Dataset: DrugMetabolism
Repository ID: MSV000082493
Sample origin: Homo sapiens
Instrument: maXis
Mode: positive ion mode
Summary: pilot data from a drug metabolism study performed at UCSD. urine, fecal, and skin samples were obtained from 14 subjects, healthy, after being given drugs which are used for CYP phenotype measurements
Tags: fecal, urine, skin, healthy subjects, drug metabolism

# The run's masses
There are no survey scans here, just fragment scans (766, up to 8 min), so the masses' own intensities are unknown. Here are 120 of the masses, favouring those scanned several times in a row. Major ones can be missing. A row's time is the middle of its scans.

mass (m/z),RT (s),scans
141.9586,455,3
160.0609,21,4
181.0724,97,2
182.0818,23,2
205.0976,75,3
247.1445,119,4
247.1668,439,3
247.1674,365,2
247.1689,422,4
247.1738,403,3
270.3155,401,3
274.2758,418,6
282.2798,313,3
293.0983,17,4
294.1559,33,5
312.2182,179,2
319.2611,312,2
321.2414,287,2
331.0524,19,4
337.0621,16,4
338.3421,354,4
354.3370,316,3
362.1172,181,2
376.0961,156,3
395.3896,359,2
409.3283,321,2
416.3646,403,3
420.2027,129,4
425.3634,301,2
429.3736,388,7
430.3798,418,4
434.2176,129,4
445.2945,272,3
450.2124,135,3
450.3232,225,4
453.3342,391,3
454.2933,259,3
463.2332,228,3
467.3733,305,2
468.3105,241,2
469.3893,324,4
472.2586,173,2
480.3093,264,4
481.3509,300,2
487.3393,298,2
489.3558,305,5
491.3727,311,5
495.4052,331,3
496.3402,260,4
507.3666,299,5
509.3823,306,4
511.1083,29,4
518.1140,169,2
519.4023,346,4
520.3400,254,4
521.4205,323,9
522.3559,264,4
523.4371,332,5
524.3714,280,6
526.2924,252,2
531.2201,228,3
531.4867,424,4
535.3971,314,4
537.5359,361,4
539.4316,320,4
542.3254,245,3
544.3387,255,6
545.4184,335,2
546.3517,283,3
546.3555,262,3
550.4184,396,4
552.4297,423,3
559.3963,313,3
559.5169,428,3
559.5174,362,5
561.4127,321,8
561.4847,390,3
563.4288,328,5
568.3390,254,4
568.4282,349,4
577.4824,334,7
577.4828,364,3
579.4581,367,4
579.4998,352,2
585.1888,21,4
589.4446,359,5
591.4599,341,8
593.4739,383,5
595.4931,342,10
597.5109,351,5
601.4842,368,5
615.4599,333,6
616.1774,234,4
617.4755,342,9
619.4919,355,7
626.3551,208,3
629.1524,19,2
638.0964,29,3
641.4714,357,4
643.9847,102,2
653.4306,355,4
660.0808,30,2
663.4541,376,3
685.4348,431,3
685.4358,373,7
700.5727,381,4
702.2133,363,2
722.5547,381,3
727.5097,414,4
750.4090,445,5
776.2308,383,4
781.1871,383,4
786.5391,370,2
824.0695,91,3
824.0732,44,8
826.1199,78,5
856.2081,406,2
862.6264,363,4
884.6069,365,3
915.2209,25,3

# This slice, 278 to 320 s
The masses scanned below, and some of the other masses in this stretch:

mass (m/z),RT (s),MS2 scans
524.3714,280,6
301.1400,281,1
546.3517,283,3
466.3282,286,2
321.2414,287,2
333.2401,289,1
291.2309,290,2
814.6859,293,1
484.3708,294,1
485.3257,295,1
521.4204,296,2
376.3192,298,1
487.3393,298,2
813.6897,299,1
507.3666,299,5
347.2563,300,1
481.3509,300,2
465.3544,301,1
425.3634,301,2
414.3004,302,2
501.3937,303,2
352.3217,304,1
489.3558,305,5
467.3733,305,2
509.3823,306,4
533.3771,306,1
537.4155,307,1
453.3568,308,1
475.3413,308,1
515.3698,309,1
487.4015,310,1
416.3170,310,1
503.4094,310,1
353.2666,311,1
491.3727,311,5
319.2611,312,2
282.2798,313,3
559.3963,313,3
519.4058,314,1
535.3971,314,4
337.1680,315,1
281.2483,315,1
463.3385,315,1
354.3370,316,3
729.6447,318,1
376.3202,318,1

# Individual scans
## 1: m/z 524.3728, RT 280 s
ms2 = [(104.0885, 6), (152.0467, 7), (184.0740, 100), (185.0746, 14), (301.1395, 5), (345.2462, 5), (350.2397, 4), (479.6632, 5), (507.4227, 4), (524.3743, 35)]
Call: Ion formula probably C26H55NO7P+. Class: Glycerophospholipids.
Assigned peaks: m/z 152.0467 C4H11NO3P+; m/z 184.0740 C5H15NO4P+; m/z 301.1395 C11H26O7P+; m/z 524.3743 precursor

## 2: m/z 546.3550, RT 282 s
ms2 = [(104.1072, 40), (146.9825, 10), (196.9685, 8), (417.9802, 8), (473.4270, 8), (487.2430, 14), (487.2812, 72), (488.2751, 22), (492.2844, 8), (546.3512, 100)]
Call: Probably LPC 18:0, C26H54NO7P, as [M+Na]+.
Assigned peaks: m/z 104.1072 C5H14NO+; m/z 146.9825 C2H5NaO4P+; m/z 487.2812 C23H45NaO7P+ (loss of C3H9N); m/z 488.2751 C22H44NNaO7P+ (loss of C4H10); m/z 546.3512 precursor

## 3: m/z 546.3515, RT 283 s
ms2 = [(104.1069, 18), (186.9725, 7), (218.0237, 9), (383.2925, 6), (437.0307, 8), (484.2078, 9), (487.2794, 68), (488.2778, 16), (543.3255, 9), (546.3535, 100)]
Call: Probably LPC 18:0, C26H54NO7P, as [M+Na]+.
Assigned peaks: m/z 104.1069 C5H14NO+; m/z 487.2794 C23H45NaO7P+ (loss of C3H9N); m/z 488.2778 C22H44NNaO7P+ (loss of C4H10); m/z 546.3535 precursor

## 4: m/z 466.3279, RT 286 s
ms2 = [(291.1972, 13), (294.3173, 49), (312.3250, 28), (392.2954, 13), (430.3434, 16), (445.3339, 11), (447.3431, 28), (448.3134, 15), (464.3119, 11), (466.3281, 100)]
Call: Ion formula probably C23H49NO6P+. A better scan would help confirm this.

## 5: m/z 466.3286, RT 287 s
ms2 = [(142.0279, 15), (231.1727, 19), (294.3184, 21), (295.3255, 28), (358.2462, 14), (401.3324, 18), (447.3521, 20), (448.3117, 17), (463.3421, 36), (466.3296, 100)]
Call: Ion formula probably C23H49NO6P+. A better scan would help confirm this.

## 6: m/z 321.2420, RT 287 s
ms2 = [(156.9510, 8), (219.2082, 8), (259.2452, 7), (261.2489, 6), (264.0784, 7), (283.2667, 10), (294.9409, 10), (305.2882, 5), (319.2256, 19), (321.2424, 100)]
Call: Ion formula C20H33O3+; adduct and structure open. A better scan would help confirm this.

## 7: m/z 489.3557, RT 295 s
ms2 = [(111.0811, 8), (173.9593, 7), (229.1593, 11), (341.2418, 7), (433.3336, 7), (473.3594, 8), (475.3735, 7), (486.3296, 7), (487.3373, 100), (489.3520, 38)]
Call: Ion formula probably C30H49O5+. A better scan would help confirm this.

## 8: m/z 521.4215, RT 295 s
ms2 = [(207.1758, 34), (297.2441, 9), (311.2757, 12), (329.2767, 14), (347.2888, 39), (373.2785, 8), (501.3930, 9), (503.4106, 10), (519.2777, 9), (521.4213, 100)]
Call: Ion formula probably C32H57O5+. A better scan would help confirm this.

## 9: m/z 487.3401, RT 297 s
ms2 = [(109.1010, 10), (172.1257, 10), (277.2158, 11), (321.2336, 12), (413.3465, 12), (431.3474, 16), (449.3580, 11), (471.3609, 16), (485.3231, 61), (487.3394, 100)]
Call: Ion formula probably C28H48NaO5+. This ion alone may not settle the call.

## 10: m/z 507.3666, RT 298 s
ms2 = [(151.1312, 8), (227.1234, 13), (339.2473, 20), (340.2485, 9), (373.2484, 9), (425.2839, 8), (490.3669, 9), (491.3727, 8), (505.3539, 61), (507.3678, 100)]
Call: Ion formula probably C30H51O6+. A better scan would help confirm this.

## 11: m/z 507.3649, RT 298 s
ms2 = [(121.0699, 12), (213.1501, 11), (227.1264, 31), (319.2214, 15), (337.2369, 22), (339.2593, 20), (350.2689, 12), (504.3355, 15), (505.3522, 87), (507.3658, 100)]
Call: Ion formula probably C30H51O6+. A better scan would help confirm this.

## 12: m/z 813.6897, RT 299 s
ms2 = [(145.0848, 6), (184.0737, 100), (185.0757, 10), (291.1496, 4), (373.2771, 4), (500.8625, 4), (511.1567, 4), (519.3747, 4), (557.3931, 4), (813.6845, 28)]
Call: Fragments are those of a sphingomyelin. Mass fits SM 42:2;O2, C47H93N2O6P, as [M+H]+.
Assigned peaks: m/z 184.0737 C5H15NO4P+; m/z 813.6845 precursor

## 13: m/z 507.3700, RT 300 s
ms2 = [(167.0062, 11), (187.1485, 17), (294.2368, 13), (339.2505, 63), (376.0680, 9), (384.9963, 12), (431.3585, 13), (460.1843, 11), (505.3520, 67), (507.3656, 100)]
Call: Ion formula probably C30H51O6+. A better scan would help confirm this.

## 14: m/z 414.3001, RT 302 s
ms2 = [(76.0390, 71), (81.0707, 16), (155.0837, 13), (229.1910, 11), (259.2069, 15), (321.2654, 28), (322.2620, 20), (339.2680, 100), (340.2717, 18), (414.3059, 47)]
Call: Ion formula probably C26H40NO3+. Class: Steroids and steroid derivatives.
Possible structures for C26H41NO4 [M+H-H2O]+ (probability): CC(CCC(=O)NCC(=O)O)C1CCC2C3CC=C4CC(O)CCC4(C)C3CCC12C 0.22; not listed 0.78
Assigned peaks: m/z 76.0390 C2H6NO2+; m/z 81.0707 C6H9+; m/z 259.2069 C18H27O+ (loss of C8H13NO2); m/z 321.2654 C20H35NO2+•; m/z 339.2680 C24H35O+ (loss of C2H5NO2)

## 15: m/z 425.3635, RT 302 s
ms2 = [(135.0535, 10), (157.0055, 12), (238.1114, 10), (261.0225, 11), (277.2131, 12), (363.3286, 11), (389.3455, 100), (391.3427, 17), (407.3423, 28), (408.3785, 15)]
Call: Ion formula probably C26H49O4+.

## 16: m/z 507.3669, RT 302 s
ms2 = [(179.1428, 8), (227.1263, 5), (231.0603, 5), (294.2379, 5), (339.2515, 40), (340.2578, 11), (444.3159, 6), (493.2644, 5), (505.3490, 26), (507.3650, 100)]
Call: Ion formula probably C30H51O6+. A better scan would help confirm this.

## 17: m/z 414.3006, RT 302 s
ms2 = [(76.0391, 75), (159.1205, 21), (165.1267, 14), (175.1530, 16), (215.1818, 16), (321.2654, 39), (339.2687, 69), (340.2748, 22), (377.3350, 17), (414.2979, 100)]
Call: Ion formula C26H40NO3+; adduct and structure open.

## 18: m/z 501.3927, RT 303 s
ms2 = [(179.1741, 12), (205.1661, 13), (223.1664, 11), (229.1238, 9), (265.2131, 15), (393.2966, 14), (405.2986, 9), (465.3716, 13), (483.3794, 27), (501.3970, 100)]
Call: Ion formula probably C32H53O4+. A better scan would help confirm this.

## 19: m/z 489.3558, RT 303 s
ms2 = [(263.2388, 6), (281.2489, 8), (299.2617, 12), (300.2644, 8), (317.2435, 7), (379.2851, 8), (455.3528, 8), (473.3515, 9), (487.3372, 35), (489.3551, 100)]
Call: Ion formula probably C30H49O5+. A better scan would help confirm this.

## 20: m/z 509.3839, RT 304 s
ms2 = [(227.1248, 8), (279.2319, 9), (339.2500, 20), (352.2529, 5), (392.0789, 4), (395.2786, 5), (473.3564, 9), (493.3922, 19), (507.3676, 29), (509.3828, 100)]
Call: Ion formula probably C30H53O6+.

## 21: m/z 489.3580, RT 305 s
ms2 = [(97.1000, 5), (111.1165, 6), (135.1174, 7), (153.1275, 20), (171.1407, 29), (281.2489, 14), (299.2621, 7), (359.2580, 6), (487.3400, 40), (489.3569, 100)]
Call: Ion formula C30H49O5+; adduct and structure open.

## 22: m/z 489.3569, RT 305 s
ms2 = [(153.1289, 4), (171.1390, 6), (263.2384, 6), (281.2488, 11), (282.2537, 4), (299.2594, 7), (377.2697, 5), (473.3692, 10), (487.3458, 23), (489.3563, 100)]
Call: Ion formula probably C28H50NaO5+. This ion alone may not settle the call.

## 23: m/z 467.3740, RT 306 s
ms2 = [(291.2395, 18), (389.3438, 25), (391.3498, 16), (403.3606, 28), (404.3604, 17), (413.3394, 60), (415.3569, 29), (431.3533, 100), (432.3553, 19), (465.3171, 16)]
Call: Ion formula probably C28H51O5+.

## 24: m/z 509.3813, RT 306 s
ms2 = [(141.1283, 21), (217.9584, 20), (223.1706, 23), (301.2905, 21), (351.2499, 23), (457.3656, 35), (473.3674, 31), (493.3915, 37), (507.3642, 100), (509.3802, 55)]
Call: Ion formula C30H53O6+; adduct and structure open. A better scan would help confirm this.

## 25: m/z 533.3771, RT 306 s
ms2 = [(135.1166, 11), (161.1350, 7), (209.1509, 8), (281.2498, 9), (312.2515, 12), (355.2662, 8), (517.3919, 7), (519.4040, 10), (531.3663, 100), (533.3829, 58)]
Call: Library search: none. Formula: undetermined. Small ions: 135.1166 C10H15+.

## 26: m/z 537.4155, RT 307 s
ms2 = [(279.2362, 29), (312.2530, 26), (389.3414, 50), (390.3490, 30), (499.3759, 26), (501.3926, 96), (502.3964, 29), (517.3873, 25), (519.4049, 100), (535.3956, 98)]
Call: Ion formula probably C32H57O6+.

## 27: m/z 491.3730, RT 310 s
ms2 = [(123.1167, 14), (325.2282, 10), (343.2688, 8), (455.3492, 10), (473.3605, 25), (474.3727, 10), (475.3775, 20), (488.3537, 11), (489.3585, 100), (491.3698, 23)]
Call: Ion formula C30H51O5+; adduct and structure open.

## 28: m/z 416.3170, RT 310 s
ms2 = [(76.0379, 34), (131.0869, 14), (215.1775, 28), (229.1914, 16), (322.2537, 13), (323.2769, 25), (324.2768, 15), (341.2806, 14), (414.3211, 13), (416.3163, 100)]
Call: Ion formula probably C26H42NO3+. A better scan would help confirm this.

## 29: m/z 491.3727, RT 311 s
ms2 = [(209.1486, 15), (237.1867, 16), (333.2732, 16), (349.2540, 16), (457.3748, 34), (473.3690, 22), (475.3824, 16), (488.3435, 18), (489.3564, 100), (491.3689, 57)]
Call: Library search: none. Formula: undetermined.

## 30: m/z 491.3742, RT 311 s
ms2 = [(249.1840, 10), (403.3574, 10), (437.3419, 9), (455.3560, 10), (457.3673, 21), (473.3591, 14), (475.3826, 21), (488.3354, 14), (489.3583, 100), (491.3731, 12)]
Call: Likely formula C30H50O5 ([M+H]+, ion C30H51O5+).

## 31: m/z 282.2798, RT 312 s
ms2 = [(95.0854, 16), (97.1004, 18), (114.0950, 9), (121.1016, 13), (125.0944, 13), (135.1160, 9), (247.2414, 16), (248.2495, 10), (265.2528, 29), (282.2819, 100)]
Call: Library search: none. Ranked ion formulas (unconfirmed): C18H36NO+, score 0.73. Top candidate: [M+H]+ of C18H35NO. Under C18H36NO+: assigned ions: 265.2528 C18H33O+, 247.2414 C18H31+, 135.1160 C10H15+, 121.1016 C9H13+, 97.1004 C7H13+, 95.0854 C7H11+. Losses from the precursor: NH3 to 265.2528, H2O + NH3 to 247.2414.

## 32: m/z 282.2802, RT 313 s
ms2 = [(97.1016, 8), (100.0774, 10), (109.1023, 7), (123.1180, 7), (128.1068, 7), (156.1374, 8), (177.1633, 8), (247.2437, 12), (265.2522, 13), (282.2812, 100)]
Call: Ion formula C18H36NO+; adduct and structure open. A better scan would help confirm this.

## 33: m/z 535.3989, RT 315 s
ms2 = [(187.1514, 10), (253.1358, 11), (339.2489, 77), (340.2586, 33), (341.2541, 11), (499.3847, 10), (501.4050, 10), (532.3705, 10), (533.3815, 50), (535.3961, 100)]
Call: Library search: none. Formula: undetermined.

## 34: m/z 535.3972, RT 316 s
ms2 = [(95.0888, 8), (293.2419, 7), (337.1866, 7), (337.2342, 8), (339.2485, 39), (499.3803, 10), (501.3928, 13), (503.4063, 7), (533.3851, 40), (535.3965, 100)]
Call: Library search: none. Formula: undetermined.

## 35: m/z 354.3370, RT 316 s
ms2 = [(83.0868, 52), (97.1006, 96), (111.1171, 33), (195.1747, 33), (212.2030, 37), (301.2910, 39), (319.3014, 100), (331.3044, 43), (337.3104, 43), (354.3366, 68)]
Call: Likely formula C22H43NO2 ([M+H]+, ion C22H44NO2+).
Assigned peaks: m/z 97.1006 C7H13+; m/z 111.1171 C8H15+; m/z 195.1747 C13H23O+ (loss of C9H21NO); m/z 301.2910 C22H37+ (loss of 2 H2O + NH3); m/z 319.3014 C22H39O+ (loss of H2O + NH3); m/z 337.3104 C22H41O2+ (loss of NH3); m/z 354.3366 precursor

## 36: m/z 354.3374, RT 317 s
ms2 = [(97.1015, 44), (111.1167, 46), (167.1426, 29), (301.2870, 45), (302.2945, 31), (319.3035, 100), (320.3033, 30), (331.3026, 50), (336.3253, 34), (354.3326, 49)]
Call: Ion formula C22H44NO2+; adduct and structure open.

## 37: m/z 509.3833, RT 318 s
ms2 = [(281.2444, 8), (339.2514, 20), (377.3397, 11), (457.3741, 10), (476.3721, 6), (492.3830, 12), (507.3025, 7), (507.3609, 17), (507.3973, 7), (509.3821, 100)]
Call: Ion formula probably C30H53O6+. A better scan would help confirm this.

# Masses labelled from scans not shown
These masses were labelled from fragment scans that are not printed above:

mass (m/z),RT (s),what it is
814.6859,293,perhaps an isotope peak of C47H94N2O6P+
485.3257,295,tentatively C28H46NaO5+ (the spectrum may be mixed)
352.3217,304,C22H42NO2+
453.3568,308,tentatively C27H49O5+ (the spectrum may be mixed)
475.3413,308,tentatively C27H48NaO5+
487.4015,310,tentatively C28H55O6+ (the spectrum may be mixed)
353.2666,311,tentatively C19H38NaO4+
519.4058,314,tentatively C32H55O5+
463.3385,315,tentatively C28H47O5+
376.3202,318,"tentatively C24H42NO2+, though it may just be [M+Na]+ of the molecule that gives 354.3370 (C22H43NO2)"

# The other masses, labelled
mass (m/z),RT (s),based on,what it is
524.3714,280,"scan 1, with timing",probably [M+H]+ of the molecule that gives 546.3517 (likely LPC 18:0)
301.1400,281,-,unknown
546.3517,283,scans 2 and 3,"likely LPC 18:0, C26H54NO7P [M+Na]+"
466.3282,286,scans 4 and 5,tentatively C23H49NO6P+
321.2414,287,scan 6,probably C20H33O3+
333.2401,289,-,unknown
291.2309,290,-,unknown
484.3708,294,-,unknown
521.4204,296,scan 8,tentatively C32H57O5+
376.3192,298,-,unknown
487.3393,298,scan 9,tentatively C28H48NaO5+
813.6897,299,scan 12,"SM 42:2;O2, C47H93N2O6P [M+H]+"
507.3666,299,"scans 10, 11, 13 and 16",tentatively C30H51O6+
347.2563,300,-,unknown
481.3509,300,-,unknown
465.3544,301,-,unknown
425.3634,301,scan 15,tentatively C26H49O4+
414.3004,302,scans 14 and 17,tentatively C26H40NO3+
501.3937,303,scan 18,tentatively C32H53O4+
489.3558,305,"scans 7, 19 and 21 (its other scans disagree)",tentatively C30H49O5+
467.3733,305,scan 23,tentatively C28H51O5+
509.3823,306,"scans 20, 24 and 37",tentatively C30H53O6+
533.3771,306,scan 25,unknown
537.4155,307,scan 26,tentatively C32H57O6+
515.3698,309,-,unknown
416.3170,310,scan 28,tentatively C26H42NO3+
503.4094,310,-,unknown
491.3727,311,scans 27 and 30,probably C30H50O5 [M+H]+
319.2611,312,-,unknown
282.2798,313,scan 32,probably C18H36NO+
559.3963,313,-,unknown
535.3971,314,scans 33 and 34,unknown
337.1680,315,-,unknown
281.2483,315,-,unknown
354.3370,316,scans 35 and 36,probably C22H43NO2 [M+H]+
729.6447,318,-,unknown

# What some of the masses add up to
- At 283 s, 2 masses probably come from one molecule, likely LPC 18:0 (C26H54NO7P): 546.3517 [M+Na]+ and 524.3714 [M+H]+.